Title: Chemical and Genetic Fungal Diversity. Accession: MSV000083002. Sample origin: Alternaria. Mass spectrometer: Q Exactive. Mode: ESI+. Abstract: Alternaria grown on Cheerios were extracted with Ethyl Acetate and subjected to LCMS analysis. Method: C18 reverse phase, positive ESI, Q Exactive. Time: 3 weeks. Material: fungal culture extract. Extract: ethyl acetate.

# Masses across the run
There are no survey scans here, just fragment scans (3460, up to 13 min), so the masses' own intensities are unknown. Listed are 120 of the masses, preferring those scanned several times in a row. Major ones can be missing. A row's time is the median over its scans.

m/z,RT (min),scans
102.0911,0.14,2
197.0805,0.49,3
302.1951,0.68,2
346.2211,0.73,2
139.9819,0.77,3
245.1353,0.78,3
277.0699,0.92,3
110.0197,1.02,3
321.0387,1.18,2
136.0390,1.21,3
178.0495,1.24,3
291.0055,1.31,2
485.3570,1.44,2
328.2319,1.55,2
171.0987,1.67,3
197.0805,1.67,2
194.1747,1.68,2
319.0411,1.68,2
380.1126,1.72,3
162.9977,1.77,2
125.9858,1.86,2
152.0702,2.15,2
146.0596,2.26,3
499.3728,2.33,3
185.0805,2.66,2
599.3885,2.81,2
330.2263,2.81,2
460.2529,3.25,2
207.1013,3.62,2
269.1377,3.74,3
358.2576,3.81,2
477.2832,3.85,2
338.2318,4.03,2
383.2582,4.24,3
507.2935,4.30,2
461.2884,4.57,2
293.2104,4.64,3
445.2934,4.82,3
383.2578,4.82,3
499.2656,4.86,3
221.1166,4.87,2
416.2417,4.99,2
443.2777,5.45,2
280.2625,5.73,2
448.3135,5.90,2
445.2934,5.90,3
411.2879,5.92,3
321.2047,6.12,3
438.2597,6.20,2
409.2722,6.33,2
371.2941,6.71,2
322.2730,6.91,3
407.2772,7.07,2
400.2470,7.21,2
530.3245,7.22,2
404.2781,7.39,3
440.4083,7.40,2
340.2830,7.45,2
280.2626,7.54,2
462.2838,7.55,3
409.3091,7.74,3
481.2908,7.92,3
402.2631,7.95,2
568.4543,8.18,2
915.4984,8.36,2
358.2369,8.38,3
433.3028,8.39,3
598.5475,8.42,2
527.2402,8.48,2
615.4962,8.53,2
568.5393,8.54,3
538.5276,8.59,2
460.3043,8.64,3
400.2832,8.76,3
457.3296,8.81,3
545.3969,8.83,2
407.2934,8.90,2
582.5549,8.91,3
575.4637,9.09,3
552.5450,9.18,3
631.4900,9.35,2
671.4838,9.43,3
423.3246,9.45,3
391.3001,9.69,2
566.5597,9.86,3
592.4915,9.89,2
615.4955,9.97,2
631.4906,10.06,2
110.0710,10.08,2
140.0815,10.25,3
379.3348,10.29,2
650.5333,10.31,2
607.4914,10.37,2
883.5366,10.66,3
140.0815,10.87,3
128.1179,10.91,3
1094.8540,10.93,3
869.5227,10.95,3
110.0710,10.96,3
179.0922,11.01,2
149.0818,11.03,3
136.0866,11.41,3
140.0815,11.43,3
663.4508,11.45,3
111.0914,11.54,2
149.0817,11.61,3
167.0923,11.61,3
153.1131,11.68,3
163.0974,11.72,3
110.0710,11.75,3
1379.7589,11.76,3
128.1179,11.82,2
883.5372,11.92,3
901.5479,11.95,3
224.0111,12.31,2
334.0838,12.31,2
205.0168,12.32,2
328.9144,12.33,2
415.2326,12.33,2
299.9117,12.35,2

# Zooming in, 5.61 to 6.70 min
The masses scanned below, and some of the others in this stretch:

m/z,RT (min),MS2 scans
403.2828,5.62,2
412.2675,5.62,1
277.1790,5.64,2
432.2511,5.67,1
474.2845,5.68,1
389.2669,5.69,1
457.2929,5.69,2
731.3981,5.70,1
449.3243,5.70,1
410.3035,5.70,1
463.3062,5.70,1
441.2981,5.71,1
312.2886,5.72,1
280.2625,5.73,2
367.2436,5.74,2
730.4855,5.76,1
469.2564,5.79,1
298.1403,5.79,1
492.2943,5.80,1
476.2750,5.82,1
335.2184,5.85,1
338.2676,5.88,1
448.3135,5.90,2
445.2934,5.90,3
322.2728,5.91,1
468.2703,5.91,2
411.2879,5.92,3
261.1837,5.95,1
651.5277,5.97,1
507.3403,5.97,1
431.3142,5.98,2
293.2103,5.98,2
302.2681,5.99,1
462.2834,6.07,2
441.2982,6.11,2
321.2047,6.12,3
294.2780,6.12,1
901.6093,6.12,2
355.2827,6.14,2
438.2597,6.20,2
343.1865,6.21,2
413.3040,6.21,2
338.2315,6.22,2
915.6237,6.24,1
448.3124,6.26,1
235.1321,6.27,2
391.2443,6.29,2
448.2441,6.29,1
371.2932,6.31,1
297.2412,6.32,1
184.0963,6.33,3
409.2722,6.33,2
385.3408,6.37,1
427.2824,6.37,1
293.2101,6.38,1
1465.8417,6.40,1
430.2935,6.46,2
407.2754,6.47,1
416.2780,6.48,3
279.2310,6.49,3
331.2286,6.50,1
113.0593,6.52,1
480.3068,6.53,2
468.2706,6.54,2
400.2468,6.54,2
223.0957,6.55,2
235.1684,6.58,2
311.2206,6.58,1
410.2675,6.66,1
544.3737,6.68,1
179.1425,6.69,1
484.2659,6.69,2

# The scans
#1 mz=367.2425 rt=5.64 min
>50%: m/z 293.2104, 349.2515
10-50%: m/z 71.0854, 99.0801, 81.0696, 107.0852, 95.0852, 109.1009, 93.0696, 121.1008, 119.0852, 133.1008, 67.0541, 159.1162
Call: Fragments with one fitting formula: 159.1162 C12H15+, 133.1008 C10H13+, 119.0852 C9H11+, 109.1009 C8H13+, 107.0852 C8H11+, 99.0801 C6H11O+, 95.0852 C7H11+, 93.0696 C7H9+, 81.0696 C6H9+, 71.0854 C5H11+, 67.0541 C5H7+.

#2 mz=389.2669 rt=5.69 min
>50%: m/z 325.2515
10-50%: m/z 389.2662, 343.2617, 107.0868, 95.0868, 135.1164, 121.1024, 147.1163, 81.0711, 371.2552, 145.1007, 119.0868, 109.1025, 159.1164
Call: Precursor loses CH2O2 to 343.2617, CH2O2 + H2O to 325.2515. Fragments with one fitting formula: 159.1164 C12H15+, 147.1163 C11H15+, 145.1007 C11H13+, 135.1164 C10H15+.

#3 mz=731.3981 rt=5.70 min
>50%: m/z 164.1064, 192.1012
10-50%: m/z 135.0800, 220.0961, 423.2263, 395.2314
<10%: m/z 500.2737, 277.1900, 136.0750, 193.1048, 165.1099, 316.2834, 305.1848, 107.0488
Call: Fragments with one fitting formula: 164.1064 C10H14NO+, 136.0750 C8H10NO+, 135.0800 C9H11O+, 107.0488 C7H7O+.

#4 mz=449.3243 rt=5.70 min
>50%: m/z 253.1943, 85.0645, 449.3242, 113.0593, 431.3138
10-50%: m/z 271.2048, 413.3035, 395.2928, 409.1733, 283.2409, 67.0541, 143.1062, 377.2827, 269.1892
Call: Best ion formula, uncertain: C27H45O5+. (p = 0.59).
Peak formulas, by exact mass: 67.0541: C5H7+ | 85.0645: C5H9O+ | 113.0593: C6H9O2+ | 143.1062: C8H15O2+ | 271.2048: C19H27O+ loss of C8H18O4 | 283.2409: C21H31+ loss of C6H14O5 | 377.2827: C27H37O+ | 395.2928: C27H39O2+ loss of 3 H2O | 413.3035: C27H41O3+ loss of 2 H2O | 431.3138: C27H43O4+ loss of H2O | 449.3242: C27H45O5+ (precursor)

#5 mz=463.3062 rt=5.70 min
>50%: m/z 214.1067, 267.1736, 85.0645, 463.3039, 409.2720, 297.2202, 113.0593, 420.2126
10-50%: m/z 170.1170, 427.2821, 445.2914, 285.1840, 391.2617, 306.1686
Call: Likely formula C27H42O6 ([M+H]+, ion C27H43O6+). (p = 0.84).
Peak formulas, by exact mass: 85.0645: C5H9O+ | 113.0593: C6H9O2+ | 285.1840: C19H25O2+ loss of C8H18O4 | 297.2202: C21H29O+ loss of C6H14O5 | 391.2617: C27H35O2+ | 409.2720: C27H37O3+ loss of 3 H2O | 427.2821: C27H39O4+ loss of 2 H2O | 463.3039: C27H43O6+ (precursor)

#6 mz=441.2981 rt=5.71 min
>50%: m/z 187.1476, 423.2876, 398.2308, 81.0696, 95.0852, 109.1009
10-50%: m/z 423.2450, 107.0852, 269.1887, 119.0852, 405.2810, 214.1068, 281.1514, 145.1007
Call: Best ion formula, uncertain: C28H41O4+. (p = 0.69).
Peak formulas, by exact mass: 81.0696: C6H9+ | 95.0852: C7H11+ | 107.0852: C8H11+ | 109.1009: C8H13+ | 119.0852: C9H11+ | 145.1007: C11H13+ | 187.1476: C14H19+ | 269.1887: C19H25O+ loss of C9H16O3 | 423.2876: C28H39O3+ loss of H2O

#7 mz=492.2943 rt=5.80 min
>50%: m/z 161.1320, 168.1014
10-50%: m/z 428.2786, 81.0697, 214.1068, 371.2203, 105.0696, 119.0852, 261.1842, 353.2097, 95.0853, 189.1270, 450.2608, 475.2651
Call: Ion formula C27H42NO7+; adduct and structure open. (p = 0.99).
Peak formulas, by exact mass: 81.0697: C6H9+ | 95.0853: C7H11+ | 105.0696: C8H9+ | 119.0852: C9H11+ | 161.1320: C12H17+ | 168.1014: C9H14NO2+ | 189.1270: C13H17O+ | 214.1068: C10H16NO4+ | 261.1842: C17H25O2+ | 371.2203: C23H31O4+ loss of C4H11NO3 | 428.2786: C26H38NO4+ loss of CH2O2 + H2O | 450.2608: C25H38O7+•

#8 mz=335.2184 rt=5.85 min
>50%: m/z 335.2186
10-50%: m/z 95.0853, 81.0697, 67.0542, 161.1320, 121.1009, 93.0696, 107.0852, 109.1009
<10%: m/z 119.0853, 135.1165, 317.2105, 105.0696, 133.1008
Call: Likely formula C18H32O4 ([M+Na]+, ion C18H32NaO4+). (p = 0.73).
Peak formulas, by exact mass: 67.0542: C5H7+ | 81.0697: C6H9+ | 93.0696: C7H9+ | 95.0853: C7H11+ | 105.0696: C8H9+ | 107.0852: C8H11+ | 109.1009: C8H13+ | 119.0853: C9H11+ | 133.1008: C10H13+ | 135.1165: C10H15+ | 161.1320: C12H17+ | 335.2186: C18H32NaO4+ (precursor)

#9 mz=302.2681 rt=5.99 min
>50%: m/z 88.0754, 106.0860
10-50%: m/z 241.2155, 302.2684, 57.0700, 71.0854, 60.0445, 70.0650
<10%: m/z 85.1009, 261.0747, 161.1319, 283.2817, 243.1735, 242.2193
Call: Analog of Lauryl diethanolamide (CCCCCCCCCCCC(=O)N(CCO)CCO); mass difference +14.0157, +CH2. Ion C17H36NO3+, neutral C17H35NO3. Most simply one more CH2 (methylated form or homolog), position undetermined. The scaffold is a hypothesis.
Peak formulas, by exact mass: 57.0700: C4H9+ | 60.0445: C2H6NO+ | 70.0650: C4H8N+ | 71.0854: C5H11+ | 85.1009: C6H13+ | 88.0754: C4H10NO+ | 106.0860: C4H12NO2+ loss of C13H24O | 241.2155: C15H29O2+ loss of C2H7NO | 302.2684: C17H36NO3+ (precursor)

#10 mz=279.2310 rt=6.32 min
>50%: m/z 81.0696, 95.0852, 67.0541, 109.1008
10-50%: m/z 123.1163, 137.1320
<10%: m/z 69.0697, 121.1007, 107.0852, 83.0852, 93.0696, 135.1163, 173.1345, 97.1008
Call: Ion formula C18H31O2+; adduct and structure open. (p = 1.00).
Peak formulas, by exact mass: 67.0541: C5H7+ | 69.0697: C5H9+ | 81.0696: C6H9+ loss of C12H22O2 | 83.0852: C6H11+ loss of C12H20O2 | 93.0696: C7H9+ loss of C11H22O2 | 95.0852: C7H11+ loss of C11H20O2 | 97.1008: C7H13+ loss of C11H18O2 | 107.0852: C8H11+ loss of C10H20O2 | 109.1008: C8H13+ loss of C10H18O2 | 123.1163: C9H15+ loss of C9H16O2 | 135.1163: C10H15+ loss of C8H16O2 | 137.1320: C10H17+ loss of C8H14O2

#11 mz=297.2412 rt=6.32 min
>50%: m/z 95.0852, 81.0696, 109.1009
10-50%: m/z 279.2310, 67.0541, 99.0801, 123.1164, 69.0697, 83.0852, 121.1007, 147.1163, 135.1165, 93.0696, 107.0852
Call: Ion formula C18H33O3+; adduct and structure open. (p = 1.00).
Peak formulas, by exact mass: 67.0541: C5H7+ | 69.0697: C5H9+ | 81.0696: C6H9+ | 83.0852: C6H11+ | 93.0696: C7H9+ | 95.0852: C7H11+ | 99.0801: C6H11O+ loss of C12H22O2 | 107.0852: C8H11+ loss of C10H22O3 | 109.1009: C8H13+ loss of C10H20O3 | 123.1164: C9H15+ loss of C9H18O3 | 135.1165: C10H15+ loss of C8H18O3 | 147.1163: C11H15+ | 279.2310: C18H31O2+ loss of H2O

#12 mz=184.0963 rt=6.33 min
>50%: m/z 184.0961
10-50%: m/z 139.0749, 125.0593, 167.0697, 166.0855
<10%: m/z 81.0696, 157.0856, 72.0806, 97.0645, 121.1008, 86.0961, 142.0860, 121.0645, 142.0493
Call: Likely formula C9H13NO3 ([M+H]+, ion C9H14NO3+). (p = 0.90).
Chance of each structure for C9H13NO3 [M+H]+: 0.15 3-Aipta, CC(=O)C1=C(O)C(C(C)C)NC1=O | 0.85 other
Peak formulas, by exact mass: 72.0806: C4H10N+ loss of C5H4O3 | 81.0696: C6H9+ loss of C3H5NO3 | 86.0961: C5H12N+ loss of C4H2O3 | 97.0645: C6H9O+ loss of C3H5NO2 | 121.0645: C8H9O+ loss of CH5NO2 | 125.0593: C7H9O2+ loss of C2H5NO | 139.0749: C8H11O2+ loss of CH3NO | 142.0493: C6H8NO3+ loss of C3H6 | 142.0860: C7H12NO2+ loss of C2H2O | 157.0856: C8H13O3+ loss of HCN | 166.0855: C9H12NO2+ loss of H2O | 167.0697: C9H11O3+ loss of NH3 | 184.0961: C9H14NO3+ (precursor)

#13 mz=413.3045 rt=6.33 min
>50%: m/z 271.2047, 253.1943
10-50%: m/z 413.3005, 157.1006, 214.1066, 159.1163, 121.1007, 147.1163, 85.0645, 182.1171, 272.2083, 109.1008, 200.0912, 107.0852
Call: Ion formula C27H41O3+; adduct and structure open. (p = 0.99). Likely class: Steroids and steroid derivatives.
Peak formulas, by exact mass: 85.0645: C5H9O+ | 107.0852: C8H11+ | 109.1008: C8H13+ | 147.1163: C11H15+ | 157.1006: C12H13+ | 159.1163: C12H15+ | 253.1943: C19H25+ loss of C8H16O3 | 271.2047: C19H27O+ loss of C8H14O2 | 413.3005: C27H41O3+ (precursor)

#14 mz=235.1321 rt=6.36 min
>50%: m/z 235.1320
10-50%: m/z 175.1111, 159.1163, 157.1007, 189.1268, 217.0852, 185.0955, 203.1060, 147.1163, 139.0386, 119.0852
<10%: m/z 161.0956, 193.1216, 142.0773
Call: Ion formula C14H19O3+; adduct and structure open. (p = 1.00).
Peak formulas, by exact mass: 119.0852: C9H11+ loss of C5H8O3 | 139.0386: C7H7O3+ loss of C7H12 | 142.0773: C11H10+• | 147.1163: C11H15+ loss of C3H4O3 | 157.1007: C12H13+ loss of C2H6O3 | 159.1163: C12H15+ loss of C2H4O3 | 161.0956: C11H13O+ loss of C3H6O2 | 175.1111: C12H15O+ loss of C2H4O2 | 185.0955: C13H13O+ | 189.1268: C13H17O+ loss of CH2O2 | 193.1216: C12H17O2+ loss of C2H2O | 203.1060: C13H15O2+ loss of CH4O | 235.1320: C14H19O3+ (precursor)

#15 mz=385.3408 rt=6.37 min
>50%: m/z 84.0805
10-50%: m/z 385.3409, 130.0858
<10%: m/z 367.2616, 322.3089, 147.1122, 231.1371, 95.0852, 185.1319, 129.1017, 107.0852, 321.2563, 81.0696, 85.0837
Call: [M+H]+ of C22H44N2O3. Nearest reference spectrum Lys-C16:0, C(CCCCCCCC)CCCCCCC(=O)NC(CCCCN)C(=O)O; the fit is partial, so an isomer is as likely. Chain, branch and double-bond positions are not determined. Compound class: Organic acids and derivatives > Carboxylic acids and derivatives.
Peak formulas, by exact mass: 81.0696: C6H9+ | 84.0805: C5H10N+ | 95.0852: C7H11+ | 129.1017: C6H13N2O+ | 130.0858: C6H12NO2+ | 147.1122: C6H15N2O2+ | 322.3089: C21H40NO+ loss of CH5NO2 | 385.3409: C22H45N2O3+ (precursor)

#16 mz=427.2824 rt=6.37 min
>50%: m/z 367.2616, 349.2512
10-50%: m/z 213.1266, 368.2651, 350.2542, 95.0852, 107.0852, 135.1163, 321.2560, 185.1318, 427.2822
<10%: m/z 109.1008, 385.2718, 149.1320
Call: Ion formula C27H39O4+; adduct and structure open. (p = 0.99).
Peak formulas, by exact mass: 95.0852: C7H11+ | 107.0852: C8H11+ | 109.1008: C8H13+ | 135.1163: C10H15+ | 149.1320: C11H17+ | 185.1318: C14H17+ | 213.1266: C15H17O+ | 321.2560: C24H33+ loss of C3H6O4 | 349.2512: C25H33O+ loss of C2H6O3 | 367.2616: C25H35O2+ loss of C2H4O2 | 385.2718: C25H37O3+ loss of C2H2O | 427.2822: C27H39O4+ (precursor)

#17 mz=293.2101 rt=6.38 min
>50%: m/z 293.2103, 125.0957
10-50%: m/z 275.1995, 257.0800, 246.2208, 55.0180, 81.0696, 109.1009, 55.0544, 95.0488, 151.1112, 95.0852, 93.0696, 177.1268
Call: Ion formula C18H29O3+; adduct and structure open. (p = 0.99).
Peak formulas, by exact mass: 55.0180: C3H3O+ | 55.0544: C4H7+ | 81.0696: C6H9+ | 93.0696: C7H9+ | 95.0488: C6H7O+ loss of C12H22O2 | 95.0852: C7H11+ loss of C11H18O3 | 109.1009: C8H13+ loss of C10H16O3 | 125.0957: C8H13O+ loss of C10H16O2 | 151.1112: C10H15O+ loss of C8H14O2 | 177.1268: C12H17O+ loss of C6H12O2 | 275.1995: C18H27O2+ loss of H2O | 293.2103: C18H29O3+ (precursor)

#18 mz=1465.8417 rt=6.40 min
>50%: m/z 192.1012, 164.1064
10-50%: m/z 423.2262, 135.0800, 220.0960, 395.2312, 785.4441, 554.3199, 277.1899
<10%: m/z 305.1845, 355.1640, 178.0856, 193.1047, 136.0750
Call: Fragments with one fitting formula: 164.1064 C10H14NO+, 135.0800 C9H11O+.

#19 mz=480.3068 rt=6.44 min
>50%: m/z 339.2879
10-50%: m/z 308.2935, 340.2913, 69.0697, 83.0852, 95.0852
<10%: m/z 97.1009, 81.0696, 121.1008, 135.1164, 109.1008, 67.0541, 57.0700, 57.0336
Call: Lipid: LPE 18:1 (C23H46NO7P, [M+H]+).
Peak formulas, by exact mass: 57.0336: C3H5O+ | 57.0700: C4H9+ | 67.0541: C5H7+ | 69.0697: C5H9+ | 81.0696: C6H9+ | 83.0852: C6H11+ | 95.0852: C7H11+ | 97.1009: C7H13+ | 109.1008: C8H13+ | 135.1164: C10H15+ | 308.2935: C20H38NO+ loss of C3H9O6P | 339.2879: C21H39O3+ loss of C2H8NO4P

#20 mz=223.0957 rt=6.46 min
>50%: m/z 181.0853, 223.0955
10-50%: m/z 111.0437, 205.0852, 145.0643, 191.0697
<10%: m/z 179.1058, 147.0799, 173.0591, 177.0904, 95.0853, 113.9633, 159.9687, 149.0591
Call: Ion formula C12H15O4+; adduct and structure open. (p = 1.00).
Peak formulas, by exact mass: 95.0853: C7H11+ loss of C5H4O4 | 111.0437: C6H7O2+ loss of C6H8O2 | 145.0643: C10H9O+ loss of C2H6O3 | 147.0799: C10H11O+ loss of C2H4O3 | 149.0591: C9H9O2+ loss of C3H6O2 | 173.0591: C11H9O2+ | 177.0904: C11H13O2+ loss of CH2O2 | 179.1058: C11H15O2+ loss of CO2 | 181.0853: C10H13O3+ loss of C2H2O | 191.0697: C11H11O3+ loss of CH4O | 205.0852: C12H13O3+ loss of H2O | 223.0955: C12H15O4+ (precursor)

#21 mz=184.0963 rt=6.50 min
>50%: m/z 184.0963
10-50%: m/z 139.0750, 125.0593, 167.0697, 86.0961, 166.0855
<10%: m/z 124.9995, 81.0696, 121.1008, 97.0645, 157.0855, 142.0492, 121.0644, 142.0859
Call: Ion formula C9H14NO3+; adduct and structure open. (p = 0.98).
Peak formulas, by exact mass: 81.0696: C6H9+ loss of C3H5NO3 | 86.0961: C5H12N+ loss of C4H2O3 | 97.0645: C6H9O+ loss of C3H5NO2 | 121.0644: C8H9O+ loss of CH5NO2 | 125.0593: C7H9O2+ loss of C2H5NO | 139.0750: C8H11O2+ loss of CH3NO | 142.0492: C6H8NO3+ loss of C3H6 | 142.0859: C7H12NO2+ loss of C2H2O | 157.0855: C8H13O3+ loss of HCN | 166.0855: C9H12NO2+ loss of H2O | 167.0697: C9H11O3+ loss of NH3 | 184.0963: C9H14NO3+ (precursor)

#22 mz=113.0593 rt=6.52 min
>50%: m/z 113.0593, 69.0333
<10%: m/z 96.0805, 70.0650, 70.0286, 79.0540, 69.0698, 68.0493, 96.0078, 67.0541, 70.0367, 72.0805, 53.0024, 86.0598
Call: Ion formula C6H9O2+; adduct and structure open. (p = 1.00).
Chance of each structure for C6H10O3 [M+H-H2O]+: 0.39 (Hydroxyethyl)methacrylate, C=C(C)C(=O)OCCO | 0.61 other
Peak formulas, by exact mass: 69.0333: C4H5O+ loss of C2H4O | 69.0698: C5H9+ loss of CO2 | 113.0593: C6H9O2+ (precursor)

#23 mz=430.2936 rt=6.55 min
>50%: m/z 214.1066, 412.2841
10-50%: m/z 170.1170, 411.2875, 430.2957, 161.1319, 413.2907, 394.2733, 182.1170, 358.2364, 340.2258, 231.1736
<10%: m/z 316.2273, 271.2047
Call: [M+H]+ of C26H39NO4; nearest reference CCC(C)c1c(O)c(C(=O)C2C3C(C)CC(C)CC3C=CC2C2(C)OC2C)c(O)n1C, or a close isomer.
Peak formulas, by exact mass: 161.1319: C12H17+ | 170.1170: C9H16NO2+ | 182.1170: C10H16NO2+ | 214.1066: C10H16NO4+ | 231.1736: C16H23O+ loss of C10H17NO3 | 316.2273: C20H30NO2+ loss of C6H10O2 | 340.2258: C22H30NO2+ loss of C4H10O2 | 358.2364: C22H32NO3+ loss of C4H8O | 394.2733: C26H36NO2+ loss of 2 H2O | 412.2841: C26H38NO3+ loss of H2O | 430.2957: C26H40NO4+ (precursor)

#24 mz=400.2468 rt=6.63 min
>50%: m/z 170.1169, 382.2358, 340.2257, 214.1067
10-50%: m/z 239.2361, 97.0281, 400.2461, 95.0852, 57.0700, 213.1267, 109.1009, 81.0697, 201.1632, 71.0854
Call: Ion formula C24H34NO4+; adduct and structure open. (p = 0.99).
Peak formulas, by exact mass: 57.0700: C4H9+ | 71.0854: C5H11+ | 81.0697: C6H9+ | 95.0852: C7H11+ | 97.0281: C5H5O2+ | 109.1009: C8H13+ | 170.1169: C9H16NO2+ | 201.1632: C15H21+ loss of C9H13NO4 | 213.1267: C15H17O+ loss of C9H17NO3 | 214.1067: C10H16NO4+ loss of C14H18 | 340.2257: C22H30NO2+ loss of C2H4O2 | 382.2358: C24H32NO3+ loss of H2O | 400.2461: C24H34NO4+ (precursor)

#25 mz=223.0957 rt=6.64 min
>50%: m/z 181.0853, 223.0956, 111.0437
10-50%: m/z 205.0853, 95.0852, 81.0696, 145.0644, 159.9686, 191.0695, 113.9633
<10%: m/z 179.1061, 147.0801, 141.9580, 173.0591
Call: Ion formula C12H15O4+; adduct and structure open. (p = 1.00).
Peak formulas, by exact mass: 81.0696: C6H9+ loss of C6H6O4 | 95.0852: C7H11+ loss of C5H4O4 | 111.0437: C6H7O2+ loss of C6H8O2 | 145.0644: C10H9O+ loss of C2H6O3 | 147.0801: C10H11O+ loss of C2H4O3 | 173.0591: C11H9O2+ | 179.1061: C11H15O2+ loss of CO2 | 181.0853: C10H13O3+ loss of C2H2O | 191.0695: C11H11O3+ loss of CH4O | 205.0853: C12H13O3+ loss of H2O | 223.0956: C12H15O4+ (precursor)

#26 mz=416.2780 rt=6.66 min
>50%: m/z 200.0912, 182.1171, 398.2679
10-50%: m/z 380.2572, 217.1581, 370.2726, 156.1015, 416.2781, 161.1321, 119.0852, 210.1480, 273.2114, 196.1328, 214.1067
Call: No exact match. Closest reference: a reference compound, CCC(C)c1c(O)c(C(=O)C2C3C(C)CC(C)CC3C=CC2C2(C)OC2C)c(O)n1C ([M+H]+ 430.2952), shifted by -14.0157 (-CH2). That gives C25H37NO4 ([M+H]+). The scaffold is a hypothesis.
Peak formulas, by exact mass: 119.0852: C9H11+ | 156.1015: C8H14NO2+ | 161.1321: C12H17+ | 182.1171: C10H16NO2+ | 196.1328: C11H18NO2+ | 200.0912: C9H14NO4+ | 210.1480: C12H20NO2+ | 214.1067: C10H16NO4+ | 217.1581: C15H21O+ loss of C10H17NO3 | 370.2726: C24H36NO2+ loss of CH2O2 | 380.2572: C25H34NO2+ loss of 2 H2O | 398.2679: C25H36NO3+ loss of H2O | 416.2781: C25H38NO4+ (precursor)

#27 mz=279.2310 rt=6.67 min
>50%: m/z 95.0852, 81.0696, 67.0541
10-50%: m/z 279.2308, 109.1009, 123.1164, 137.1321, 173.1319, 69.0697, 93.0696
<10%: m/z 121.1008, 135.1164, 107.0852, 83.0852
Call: Ion formula C18H31O2+; adduct and structure open. (p = 1.00). Likely class: Fatty Acyls.
Peak formulas, by exact mass: 67.0541: C5H7+ | 69.0697: C5H9+ | 81.0696: C6H9+ loss of C12H22O2 | 83.0852: C6H11+ loss of C12H20O2 | 93.0696: C7H9+ loss of C11H22O2 | 95.0852: C7H11+ loss of C11H20O2 | 107.0852: C8H11+ loss of C10H20O2 | 109.1009: C8H13+ loss of C10H18O2 | 123.1164: C9H15+ loss of C9H16O2 | 135.1164: C10H15+ loss of C8H16O2 | 137.1321: C10H17+ loss of C8H14O2 | 279.2308: C18H31O2+ (precursor)

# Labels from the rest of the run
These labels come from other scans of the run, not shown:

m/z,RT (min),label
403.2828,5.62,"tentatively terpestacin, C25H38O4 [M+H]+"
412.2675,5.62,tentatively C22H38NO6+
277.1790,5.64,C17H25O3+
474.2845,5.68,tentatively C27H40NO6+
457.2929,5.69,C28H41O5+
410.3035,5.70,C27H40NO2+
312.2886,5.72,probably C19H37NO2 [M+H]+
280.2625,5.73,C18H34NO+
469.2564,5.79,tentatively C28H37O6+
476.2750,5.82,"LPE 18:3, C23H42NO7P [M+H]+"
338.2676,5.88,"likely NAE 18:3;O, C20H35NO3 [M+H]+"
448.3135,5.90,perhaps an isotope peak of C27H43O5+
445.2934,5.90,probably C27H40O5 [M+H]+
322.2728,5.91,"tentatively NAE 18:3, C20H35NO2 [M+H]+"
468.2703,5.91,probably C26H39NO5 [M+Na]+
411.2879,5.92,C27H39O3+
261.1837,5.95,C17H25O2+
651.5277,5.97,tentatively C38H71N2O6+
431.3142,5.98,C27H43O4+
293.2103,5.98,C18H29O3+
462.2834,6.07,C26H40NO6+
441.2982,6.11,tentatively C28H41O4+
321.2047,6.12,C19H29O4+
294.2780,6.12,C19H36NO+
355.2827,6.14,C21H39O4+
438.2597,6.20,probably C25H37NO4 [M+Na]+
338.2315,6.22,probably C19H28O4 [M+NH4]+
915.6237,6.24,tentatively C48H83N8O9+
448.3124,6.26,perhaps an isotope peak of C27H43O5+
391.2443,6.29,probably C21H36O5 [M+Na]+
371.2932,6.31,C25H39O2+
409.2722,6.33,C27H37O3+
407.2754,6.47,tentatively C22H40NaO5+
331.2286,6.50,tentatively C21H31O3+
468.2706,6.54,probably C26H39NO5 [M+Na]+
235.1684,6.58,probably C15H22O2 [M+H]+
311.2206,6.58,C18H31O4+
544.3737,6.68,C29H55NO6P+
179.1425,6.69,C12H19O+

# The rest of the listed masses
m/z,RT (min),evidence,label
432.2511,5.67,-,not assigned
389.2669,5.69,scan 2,not assigned
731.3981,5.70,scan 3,not assigned
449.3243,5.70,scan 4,tentatively C27H45O5+
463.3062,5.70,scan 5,probably C27H42O6 [M+H]+
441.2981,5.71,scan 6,tentatively C28H41O4+
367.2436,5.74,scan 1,not assigned
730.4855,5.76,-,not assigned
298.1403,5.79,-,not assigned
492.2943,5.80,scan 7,C27H42NO7+
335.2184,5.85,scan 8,probably C18H32O4 [M+Na]+
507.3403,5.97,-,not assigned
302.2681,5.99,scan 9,C17H36NO3+
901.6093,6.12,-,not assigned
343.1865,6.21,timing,probably [M+Na]+ of the molecule that gives 338.2315 (C19H28O4)
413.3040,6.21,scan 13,C27H41O3+
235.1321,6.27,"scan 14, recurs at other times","C14H19O3+ (perhaps background, or a peak's tail)"
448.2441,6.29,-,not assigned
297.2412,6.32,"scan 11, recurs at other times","C18H33O3+ (perhaps background, or a peak's tail)"
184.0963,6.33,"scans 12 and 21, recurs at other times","probably C9H13NO3 [M+H]+ (perhaps background, or a peak's tail)"
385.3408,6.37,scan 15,"tentatively Lys-C16:0 or an isomer, C22H44N2O3 [M+H]+"
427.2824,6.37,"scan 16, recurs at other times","C27H39O4+ (perhaps background, or a peak's tail)"
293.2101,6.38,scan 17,C18H29O3+
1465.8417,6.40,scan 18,not assigned
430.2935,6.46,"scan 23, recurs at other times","tentatively CCC(C)c1c(O)c(C(=O)C2C3C(C)CC(C)CC3C=CC2C2(C)OC2C)c(O)n1C or an isomer, C26H39NO4 [M+H]+ (perhaps background, or a peak's tail)"
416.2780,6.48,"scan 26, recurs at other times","probably C25H37NO4 [M+H]+ (perhaps background, or a peak's tail)"
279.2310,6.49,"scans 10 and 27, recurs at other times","C18H31O2+ (perhaps background, or a peak's tail)"
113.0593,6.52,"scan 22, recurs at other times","C6H9O2+ (perhaps background, or a peak's tail)"
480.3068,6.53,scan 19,"LPE 18:1, C23H46NO7P [M+H]+"
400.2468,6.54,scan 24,C24H34NO4+
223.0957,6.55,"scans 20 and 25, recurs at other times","C12H15O4+ (perhaps background, or a peak's tail)"
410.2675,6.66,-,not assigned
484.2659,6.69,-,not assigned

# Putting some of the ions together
- At 6.22 min, 2 masses probably come from one molecule, C19H28O4: 338.2315 [M+NH4]+ and 343.1865 [M+Na]+.